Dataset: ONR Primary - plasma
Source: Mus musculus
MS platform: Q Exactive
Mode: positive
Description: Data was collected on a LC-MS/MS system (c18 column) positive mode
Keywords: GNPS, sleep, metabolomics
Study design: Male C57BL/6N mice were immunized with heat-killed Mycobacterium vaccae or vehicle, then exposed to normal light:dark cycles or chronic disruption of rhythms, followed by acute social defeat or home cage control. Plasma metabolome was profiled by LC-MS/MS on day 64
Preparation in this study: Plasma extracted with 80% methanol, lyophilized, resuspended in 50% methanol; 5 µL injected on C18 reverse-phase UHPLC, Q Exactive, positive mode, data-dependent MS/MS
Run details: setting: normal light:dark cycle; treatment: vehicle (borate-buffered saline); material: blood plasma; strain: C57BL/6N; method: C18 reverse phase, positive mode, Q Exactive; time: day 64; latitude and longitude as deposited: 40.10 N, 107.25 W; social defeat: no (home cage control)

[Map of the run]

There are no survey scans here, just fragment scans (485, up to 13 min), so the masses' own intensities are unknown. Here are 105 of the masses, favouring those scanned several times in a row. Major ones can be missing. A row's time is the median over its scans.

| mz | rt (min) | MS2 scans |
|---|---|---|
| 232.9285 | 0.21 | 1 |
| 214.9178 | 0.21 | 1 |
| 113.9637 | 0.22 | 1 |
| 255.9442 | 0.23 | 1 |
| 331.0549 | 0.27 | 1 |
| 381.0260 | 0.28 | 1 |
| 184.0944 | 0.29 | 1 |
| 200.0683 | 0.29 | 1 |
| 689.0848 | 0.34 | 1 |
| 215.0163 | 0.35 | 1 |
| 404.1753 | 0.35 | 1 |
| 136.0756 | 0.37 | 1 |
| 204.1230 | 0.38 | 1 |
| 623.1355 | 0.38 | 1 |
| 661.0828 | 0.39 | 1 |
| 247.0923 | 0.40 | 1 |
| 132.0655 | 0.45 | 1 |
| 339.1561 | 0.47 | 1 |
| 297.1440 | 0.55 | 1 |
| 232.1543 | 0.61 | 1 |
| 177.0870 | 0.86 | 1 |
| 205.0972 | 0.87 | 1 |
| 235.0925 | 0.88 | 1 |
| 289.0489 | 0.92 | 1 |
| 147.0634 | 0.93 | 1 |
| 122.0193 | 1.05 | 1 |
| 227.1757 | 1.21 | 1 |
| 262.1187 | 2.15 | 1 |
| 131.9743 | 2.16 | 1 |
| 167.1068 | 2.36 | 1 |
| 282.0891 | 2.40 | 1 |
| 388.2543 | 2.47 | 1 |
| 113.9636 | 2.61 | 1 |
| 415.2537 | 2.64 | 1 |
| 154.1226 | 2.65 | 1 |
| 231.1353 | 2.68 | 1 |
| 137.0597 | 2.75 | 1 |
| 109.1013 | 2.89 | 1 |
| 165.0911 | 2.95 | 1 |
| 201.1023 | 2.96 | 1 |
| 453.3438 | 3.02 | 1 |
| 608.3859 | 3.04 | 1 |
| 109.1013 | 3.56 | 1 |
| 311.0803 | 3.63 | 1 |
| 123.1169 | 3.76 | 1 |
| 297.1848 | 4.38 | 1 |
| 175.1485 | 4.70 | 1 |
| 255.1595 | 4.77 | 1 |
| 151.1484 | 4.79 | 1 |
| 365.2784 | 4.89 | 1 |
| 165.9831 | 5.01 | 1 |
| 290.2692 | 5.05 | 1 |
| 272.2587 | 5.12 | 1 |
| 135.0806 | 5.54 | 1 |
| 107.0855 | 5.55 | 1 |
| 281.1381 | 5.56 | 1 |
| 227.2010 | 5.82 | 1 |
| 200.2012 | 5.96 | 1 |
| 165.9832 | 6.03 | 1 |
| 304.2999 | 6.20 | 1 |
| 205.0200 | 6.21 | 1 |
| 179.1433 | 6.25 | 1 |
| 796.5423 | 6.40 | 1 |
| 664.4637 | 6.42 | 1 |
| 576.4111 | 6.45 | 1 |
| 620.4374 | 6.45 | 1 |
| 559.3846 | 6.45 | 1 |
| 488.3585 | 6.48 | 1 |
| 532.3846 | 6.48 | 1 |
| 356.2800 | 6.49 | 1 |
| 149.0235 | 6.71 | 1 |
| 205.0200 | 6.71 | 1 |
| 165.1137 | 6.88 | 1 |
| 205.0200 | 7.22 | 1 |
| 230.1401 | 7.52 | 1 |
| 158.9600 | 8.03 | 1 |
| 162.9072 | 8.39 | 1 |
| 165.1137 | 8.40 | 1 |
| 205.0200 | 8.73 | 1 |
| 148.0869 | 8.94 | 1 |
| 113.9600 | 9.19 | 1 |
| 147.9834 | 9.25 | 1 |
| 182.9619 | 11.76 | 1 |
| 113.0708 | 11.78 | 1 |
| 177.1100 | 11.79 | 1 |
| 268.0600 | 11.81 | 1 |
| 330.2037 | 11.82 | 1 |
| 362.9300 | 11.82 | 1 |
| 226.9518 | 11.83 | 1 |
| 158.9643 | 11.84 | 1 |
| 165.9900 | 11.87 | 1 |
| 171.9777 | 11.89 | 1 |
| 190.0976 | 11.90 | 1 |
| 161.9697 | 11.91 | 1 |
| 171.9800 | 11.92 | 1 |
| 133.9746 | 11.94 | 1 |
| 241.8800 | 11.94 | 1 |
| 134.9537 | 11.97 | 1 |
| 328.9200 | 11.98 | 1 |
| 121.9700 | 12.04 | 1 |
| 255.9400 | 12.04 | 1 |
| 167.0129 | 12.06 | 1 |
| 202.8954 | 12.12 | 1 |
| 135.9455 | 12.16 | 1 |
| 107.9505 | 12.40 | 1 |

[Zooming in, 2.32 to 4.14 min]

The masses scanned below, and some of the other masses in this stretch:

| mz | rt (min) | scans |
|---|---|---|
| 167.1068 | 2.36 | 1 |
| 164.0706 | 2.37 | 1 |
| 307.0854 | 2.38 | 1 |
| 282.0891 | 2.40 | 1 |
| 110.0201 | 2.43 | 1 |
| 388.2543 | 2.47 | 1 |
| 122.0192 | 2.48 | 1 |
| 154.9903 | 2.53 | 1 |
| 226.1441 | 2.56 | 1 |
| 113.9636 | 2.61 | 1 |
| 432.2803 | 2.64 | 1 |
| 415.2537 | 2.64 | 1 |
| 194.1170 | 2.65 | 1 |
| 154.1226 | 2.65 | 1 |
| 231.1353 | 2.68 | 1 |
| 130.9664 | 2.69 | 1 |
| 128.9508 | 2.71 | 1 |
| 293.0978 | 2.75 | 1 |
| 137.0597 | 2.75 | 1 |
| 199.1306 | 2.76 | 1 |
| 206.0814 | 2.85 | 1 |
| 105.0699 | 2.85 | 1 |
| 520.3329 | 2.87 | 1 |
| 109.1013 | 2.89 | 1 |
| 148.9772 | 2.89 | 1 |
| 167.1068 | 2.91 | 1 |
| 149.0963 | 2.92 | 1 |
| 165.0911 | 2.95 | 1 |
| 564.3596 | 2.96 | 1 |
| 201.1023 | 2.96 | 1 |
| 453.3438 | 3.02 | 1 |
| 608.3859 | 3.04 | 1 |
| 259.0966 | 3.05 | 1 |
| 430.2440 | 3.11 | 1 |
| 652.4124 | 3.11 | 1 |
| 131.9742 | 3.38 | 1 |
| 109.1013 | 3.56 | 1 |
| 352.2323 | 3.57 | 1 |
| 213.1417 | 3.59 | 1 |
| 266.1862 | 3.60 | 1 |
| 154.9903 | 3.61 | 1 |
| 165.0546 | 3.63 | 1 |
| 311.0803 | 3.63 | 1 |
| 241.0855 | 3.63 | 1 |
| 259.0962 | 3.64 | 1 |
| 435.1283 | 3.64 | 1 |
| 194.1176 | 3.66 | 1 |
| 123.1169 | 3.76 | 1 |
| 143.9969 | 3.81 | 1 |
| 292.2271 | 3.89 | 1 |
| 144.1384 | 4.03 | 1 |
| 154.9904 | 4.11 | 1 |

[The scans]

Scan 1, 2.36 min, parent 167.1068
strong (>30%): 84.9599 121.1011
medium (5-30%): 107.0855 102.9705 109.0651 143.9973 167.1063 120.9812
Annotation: Tentative composition C10H15O2+. Some main peaks are unassigned, so the spectrum may be mixed.

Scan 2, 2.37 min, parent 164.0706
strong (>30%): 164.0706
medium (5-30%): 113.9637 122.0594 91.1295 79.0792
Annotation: C9H10NO2+; most likely C9H9NO2 as [M+H]+. No structure assigned.

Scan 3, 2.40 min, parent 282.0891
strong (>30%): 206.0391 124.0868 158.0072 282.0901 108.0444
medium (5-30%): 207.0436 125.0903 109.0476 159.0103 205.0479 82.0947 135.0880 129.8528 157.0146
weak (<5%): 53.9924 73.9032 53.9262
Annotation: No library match. No confident formula. Small ions: 124.0868 C6H10N3+, 108.0444 C6H6NO+.

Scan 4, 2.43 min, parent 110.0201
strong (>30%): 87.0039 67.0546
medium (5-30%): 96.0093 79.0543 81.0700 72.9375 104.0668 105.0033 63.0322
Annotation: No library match. No confident formula.

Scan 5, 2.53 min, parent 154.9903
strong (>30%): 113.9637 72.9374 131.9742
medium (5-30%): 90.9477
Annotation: Reads as inorganic or metal-containing ion. (p = 0.80)

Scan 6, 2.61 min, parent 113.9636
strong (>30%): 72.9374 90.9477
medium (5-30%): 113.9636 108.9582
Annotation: Probably not a sample metabolite as such: iron adduct ion, FeC2H4NO+. (p = 0.97)

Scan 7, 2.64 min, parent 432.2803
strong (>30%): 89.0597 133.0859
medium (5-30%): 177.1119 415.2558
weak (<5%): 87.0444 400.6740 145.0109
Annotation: Likely Nonaethylene glycol, OCCOCCOCCOCCOCCOCCOCCOCCOCCO (C18H38O10, [M+NH4]+). (p = 0.88). Class: Organooxygen compounds.
Structure candidates for C18H38O10 [M+NH4]+, most likely first:
Nonaethylene glycol, OCCOCCOCCOCCOCCOCCOCCOCCOCCO, p=88%
not listed, p=12%
Peaks:
177.1119: C8H17O4+ (piece *CCOCCOCCOCCO)
133.0859: C6H13O3+ (piece *CCOCCOCCO)
89.0597: C4H9O2+ (piece *CCOCCO)

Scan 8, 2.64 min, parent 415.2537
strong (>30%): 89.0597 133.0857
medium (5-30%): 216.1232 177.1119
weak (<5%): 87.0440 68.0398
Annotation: Elutes with scan 7, and the two masses fit one molecule, C18H38O10, as [M+NH4]+ there and [M+H]+ here. Best structure, with high confidence: Nonaethylene glycol, OCCOCCOCCOCCOCCOCCOCCOCCOCCO (C18H38O10, [M+H]+). (p = 0.92). Class: Organooxygen compounds.
Structure candidates for C18H38O10 [M+H]+, most likely first:
Nonaethylene glycol, OCCOCCOCCOCCOCCOCCOCCOCCOCCO, p=92%
not listed, p=8%
Peaks:
177.1119: C8H17O4+ (piece *CCOCCOCCOCCO)
133.0857: C6H13O3+ (piece *CCOCCOCCO)
89.0597: C4H9O2+ (piece *CCOCCO)
87.0440: C4H7O2+

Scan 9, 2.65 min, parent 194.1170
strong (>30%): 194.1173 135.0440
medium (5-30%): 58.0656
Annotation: Tentatively (4-carboxyphenyl)methyl-trimethylazanium, C[N+](C)(C)Cc1ccc(C(=O)O)cc1 (C11H16NO2, [M]+). (p = 0.58).
Structure candidates for C11H16NO2 [M]+, most likely first:
(4-carboxyphenyl)methyl-trimethylazanium, C[N+](C)(C)Cc1ccc(C(=O)O)cc1, p=58%
(3-carboxyphenyl)methyl-trimethylazanium, C[N+](C)(C)Cc1cccc(C(=O)O)c1, p=6%
not listed, p=36%
Peaks:
194.1173: C11H16NO2+ precursor
135.0440: C8H7O2+ loss of C3H9N
58.0656: C3H8N+ loss of C8H8O2

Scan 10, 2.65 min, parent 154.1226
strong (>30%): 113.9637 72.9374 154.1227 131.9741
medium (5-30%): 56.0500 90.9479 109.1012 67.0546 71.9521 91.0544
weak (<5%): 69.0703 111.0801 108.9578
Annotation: The ion is C9H16NO+. Some main peaks are unassigned, so the spectrum may be mixed.

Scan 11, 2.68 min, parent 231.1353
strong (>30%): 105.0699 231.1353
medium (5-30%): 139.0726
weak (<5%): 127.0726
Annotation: Tentatively 2-N-[(2-methylphenyl)methyl]-1,3,5-triazine-2,4,6-triamine, Cc1ccccc1CNc1nc(N)nc(N)n1 (C11H14N6, [M+H]+). (p = 0.51). Class: Benzene and substituted derivatives.
Structure candidates for C11H14N6 [M+H]+, most likely first:
2-N-[(2-methylphenyl)methyl]-1,3,5-triazine-2,4,6-triamine, Cc1ccccc1CNc1nc(N)nc(N)n1, p=51%
2-N-[(4-methylphenyl)methyl]-1,3,5-triazine-2,4,6-triamine, Cc1ccc(CNc2nc(N)nc(N)n2)cc1, p=4%
not listed, p=45%

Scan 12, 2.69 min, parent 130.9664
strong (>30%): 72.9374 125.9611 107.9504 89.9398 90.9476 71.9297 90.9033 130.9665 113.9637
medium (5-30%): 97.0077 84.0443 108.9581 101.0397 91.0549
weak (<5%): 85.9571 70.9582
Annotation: Reads as inorganic or metal-containing ion. (p = 0.80)

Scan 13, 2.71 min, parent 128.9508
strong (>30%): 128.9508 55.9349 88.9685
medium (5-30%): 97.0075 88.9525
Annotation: Reads as inorganic or metal-containing ion. (p = 0.65)

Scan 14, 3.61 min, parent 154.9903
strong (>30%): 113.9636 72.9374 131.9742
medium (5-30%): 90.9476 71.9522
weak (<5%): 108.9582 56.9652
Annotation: Reads as inorganic or metal-containing ion. (p = 0.80)

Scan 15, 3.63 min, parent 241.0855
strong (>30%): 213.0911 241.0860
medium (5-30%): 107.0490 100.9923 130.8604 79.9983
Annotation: C15H13O3+; most likely C15H12O3 as [M+H]+. No structure assigned. (p = 0.76).
Peaks:
241.0860: C15H13O3+ precursor
213.0911: C14H13O2+ loss of CO
107.0490: C7H7O+ loss of C8H6O2

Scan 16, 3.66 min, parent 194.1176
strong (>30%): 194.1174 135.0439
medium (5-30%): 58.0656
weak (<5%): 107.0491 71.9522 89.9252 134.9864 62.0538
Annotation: Tentatively (4-carboxyphenyl)methyl-trimethylazanium, C[N+](C)(C)Cc1ccc(C(=O)O)cc1 (C11H16NO2, [M]+). (p = 0.58).
Structure candidates for C11H16NO2 [M]+, most likely first:
(4-carboxyphenyl)methyl-trimethylazanium, C[N+](C)(C)Cc1ccc(C(=O)O)cc1, p=58%
(3-carboxyphenyl)methyl-trimethylazanium, C[N+](C)(C)Cc1cccc(C(=O)O)c1, p=6%
not listed, p=36%
Peaks:
194.1174: C11H16NO2+ precursor
135.0439: C8H7O2+ loss of C3H9N
58.0656: C3H8N+ loss of C8H8O2

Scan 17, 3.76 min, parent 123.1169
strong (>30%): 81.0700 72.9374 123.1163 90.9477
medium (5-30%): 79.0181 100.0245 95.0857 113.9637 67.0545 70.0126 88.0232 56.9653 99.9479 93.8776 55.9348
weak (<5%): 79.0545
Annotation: The ion is C9H15+. This scan alone may not settle the call.

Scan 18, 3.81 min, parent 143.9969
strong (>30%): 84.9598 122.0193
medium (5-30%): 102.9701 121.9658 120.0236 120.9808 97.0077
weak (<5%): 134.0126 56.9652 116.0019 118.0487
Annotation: Reads as inorganic or metal-containing ion. This scan alone may not settle the call. (p = 0.78)

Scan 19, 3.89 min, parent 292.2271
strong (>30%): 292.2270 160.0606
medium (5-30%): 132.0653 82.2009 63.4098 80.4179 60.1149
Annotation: The ion is C18H30NO2+. This scan alone may not settle the call.

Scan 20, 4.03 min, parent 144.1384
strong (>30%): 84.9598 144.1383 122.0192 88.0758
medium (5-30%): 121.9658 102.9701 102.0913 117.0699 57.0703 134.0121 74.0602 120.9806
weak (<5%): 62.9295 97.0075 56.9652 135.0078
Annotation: C8H18NO+; most likely C8H17NO as [M+H]+. No structure assigned. Some main peaks are unassigned, so the spectrum may be mixed.

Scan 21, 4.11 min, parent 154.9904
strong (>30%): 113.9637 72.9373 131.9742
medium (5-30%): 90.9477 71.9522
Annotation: Reads as inorganic or metal-containing ion. (p = 0.80)

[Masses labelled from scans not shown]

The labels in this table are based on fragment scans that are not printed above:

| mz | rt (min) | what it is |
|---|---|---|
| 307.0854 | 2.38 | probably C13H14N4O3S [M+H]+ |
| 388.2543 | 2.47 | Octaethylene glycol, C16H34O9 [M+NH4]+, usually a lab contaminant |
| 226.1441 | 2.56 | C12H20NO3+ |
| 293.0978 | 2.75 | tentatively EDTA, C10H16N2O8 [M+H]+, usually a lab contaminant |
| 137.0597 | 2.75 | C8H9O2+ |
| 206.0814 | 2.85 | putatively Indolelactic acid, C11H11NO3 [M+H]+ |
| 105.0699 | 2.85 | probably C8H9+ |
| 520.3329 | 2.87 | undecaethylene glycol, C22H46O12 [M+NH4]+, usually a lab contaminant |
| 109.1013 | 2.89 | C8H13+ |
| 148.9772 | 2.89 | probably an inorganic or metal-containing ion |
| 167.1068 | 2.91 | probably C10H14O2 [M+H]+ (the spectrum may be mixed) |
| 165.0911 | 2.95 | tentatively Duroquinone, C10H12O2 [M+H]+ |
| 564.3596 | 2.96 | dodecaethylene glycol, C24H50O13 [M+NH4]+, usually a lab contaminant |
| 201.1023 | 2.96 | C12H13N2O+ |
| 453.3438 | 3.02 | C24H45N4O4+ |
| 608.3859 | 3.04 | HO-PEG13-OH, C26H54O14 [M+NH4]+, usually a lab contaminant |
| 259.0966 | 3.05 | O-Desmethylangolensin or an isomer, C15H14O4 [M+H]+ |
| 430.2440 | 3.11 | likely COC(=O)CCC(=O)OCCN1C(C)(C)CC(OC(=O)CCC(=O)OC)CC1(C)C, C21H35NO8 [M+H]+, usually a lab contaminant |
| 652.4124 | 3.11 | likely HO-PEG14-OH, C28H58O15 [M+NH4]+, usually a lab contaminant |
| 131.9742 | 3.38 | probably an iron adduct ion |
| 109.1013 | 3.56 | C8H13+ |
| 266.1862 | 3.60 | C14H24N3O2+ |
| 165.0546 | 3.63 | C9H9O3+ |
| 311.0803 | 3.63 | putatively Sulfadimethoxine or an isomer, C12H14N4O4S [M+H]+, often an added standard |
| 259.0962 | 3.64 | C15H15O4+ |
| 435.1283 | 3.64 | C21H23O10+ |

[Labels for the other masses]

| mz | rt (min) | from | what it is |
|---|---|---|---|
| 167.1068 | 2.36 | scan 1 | tentatively C10H15O2+ (the spectrum may be mixed) |
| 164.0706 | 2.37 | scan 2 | probably C9H9NO2 [M+H]+ |
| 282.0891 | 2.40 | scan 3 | not assigned |
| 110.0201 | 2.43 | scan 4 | not assigned |
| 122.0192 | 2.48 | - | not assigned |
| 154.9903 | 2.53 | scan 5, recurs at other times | probably an inorganic or metal-containing ion (perhaps background, or a peak's tail) |
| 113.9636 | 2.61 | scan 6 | probably an iron adduct ion |
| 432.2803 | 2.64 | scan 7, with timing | probably [M+NH4]+ of the molecule that gives 415.2537 (Nonaethylene glycol), usually a lab contaminant |
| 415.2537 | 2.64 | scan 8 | Nonaethylene glycol, C18H38O10 [M+H]+, usually a lab contaminant |
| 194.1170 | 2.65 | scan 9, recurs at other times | tentatively (4-carboxyphenyl)methyl-trimethylazanium, C11H16NO2 [M]+, usually a lab contaminant (perhaps background, or a peak's tail) |
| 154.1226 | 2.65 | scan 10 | probably C9H16NO+ (the spectrum may be mixed) |
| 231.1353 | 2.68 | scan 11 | tentatively 2-N-[(2-methylphenyl)methyl]-1,3,5-triazine-2,4,6-triamine, C11H14N6 [M+H]+ |
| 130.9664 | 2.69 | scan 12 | probably an inorganic or metal-containing ion |
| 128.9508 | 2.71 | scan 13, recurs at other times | probably an inorganic or metal-containing ion (perhaps background, or a peak's tail) |
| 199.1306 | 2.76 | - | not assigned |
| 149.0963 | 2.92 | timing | probably [M+H-H2O]+ of the molecule that gives 167.1068 (C10H14O2) |
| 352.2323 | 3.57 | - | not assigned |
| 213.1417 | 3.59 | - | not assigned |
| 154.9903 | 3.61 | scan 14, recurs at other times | probably an inorganic or metal-containing ion (perhaps background, or a peak's tail) |
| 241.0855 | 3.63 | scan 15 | probably C15H12O3 [M+H]+ |
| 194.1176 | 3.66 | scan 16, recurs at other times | tentatively (4-carboxyphenyl)methyl-trimethylazanium, C11H16NO2 [M]+, usually a lab contaminant (perhaps background, or a peak's tail) |
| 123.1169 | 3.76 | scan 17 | probably C9H15+ |
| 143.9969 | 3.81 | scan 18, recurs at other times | probably an inorganic or metal-containing ion (perhaps background, or a peak's tail) |
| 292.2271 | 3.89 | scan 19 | probably C18H30NO2+ |
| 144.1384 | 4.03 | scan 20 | probably C8H17NO [M+H]+ (the spectrum may be mixed) |
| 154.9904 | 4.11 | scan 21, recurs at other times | probably an inorganic or metal-containing ion (perhaps background, or a peak's tail) |

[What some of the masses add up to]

- At 2.64 min, 2 masses probably come from one molecule, Nonaethylene glycol (C18H38O10), usually a lab contaminant: 415.2537 [M+H]+ and 432.2803 [M+NH4]+.
- At 2.91 min, 2 masses probably come from one molecule, C10H14O2: 167.1068 [M+H]+ and 149.0963 [M+H-H2O]+.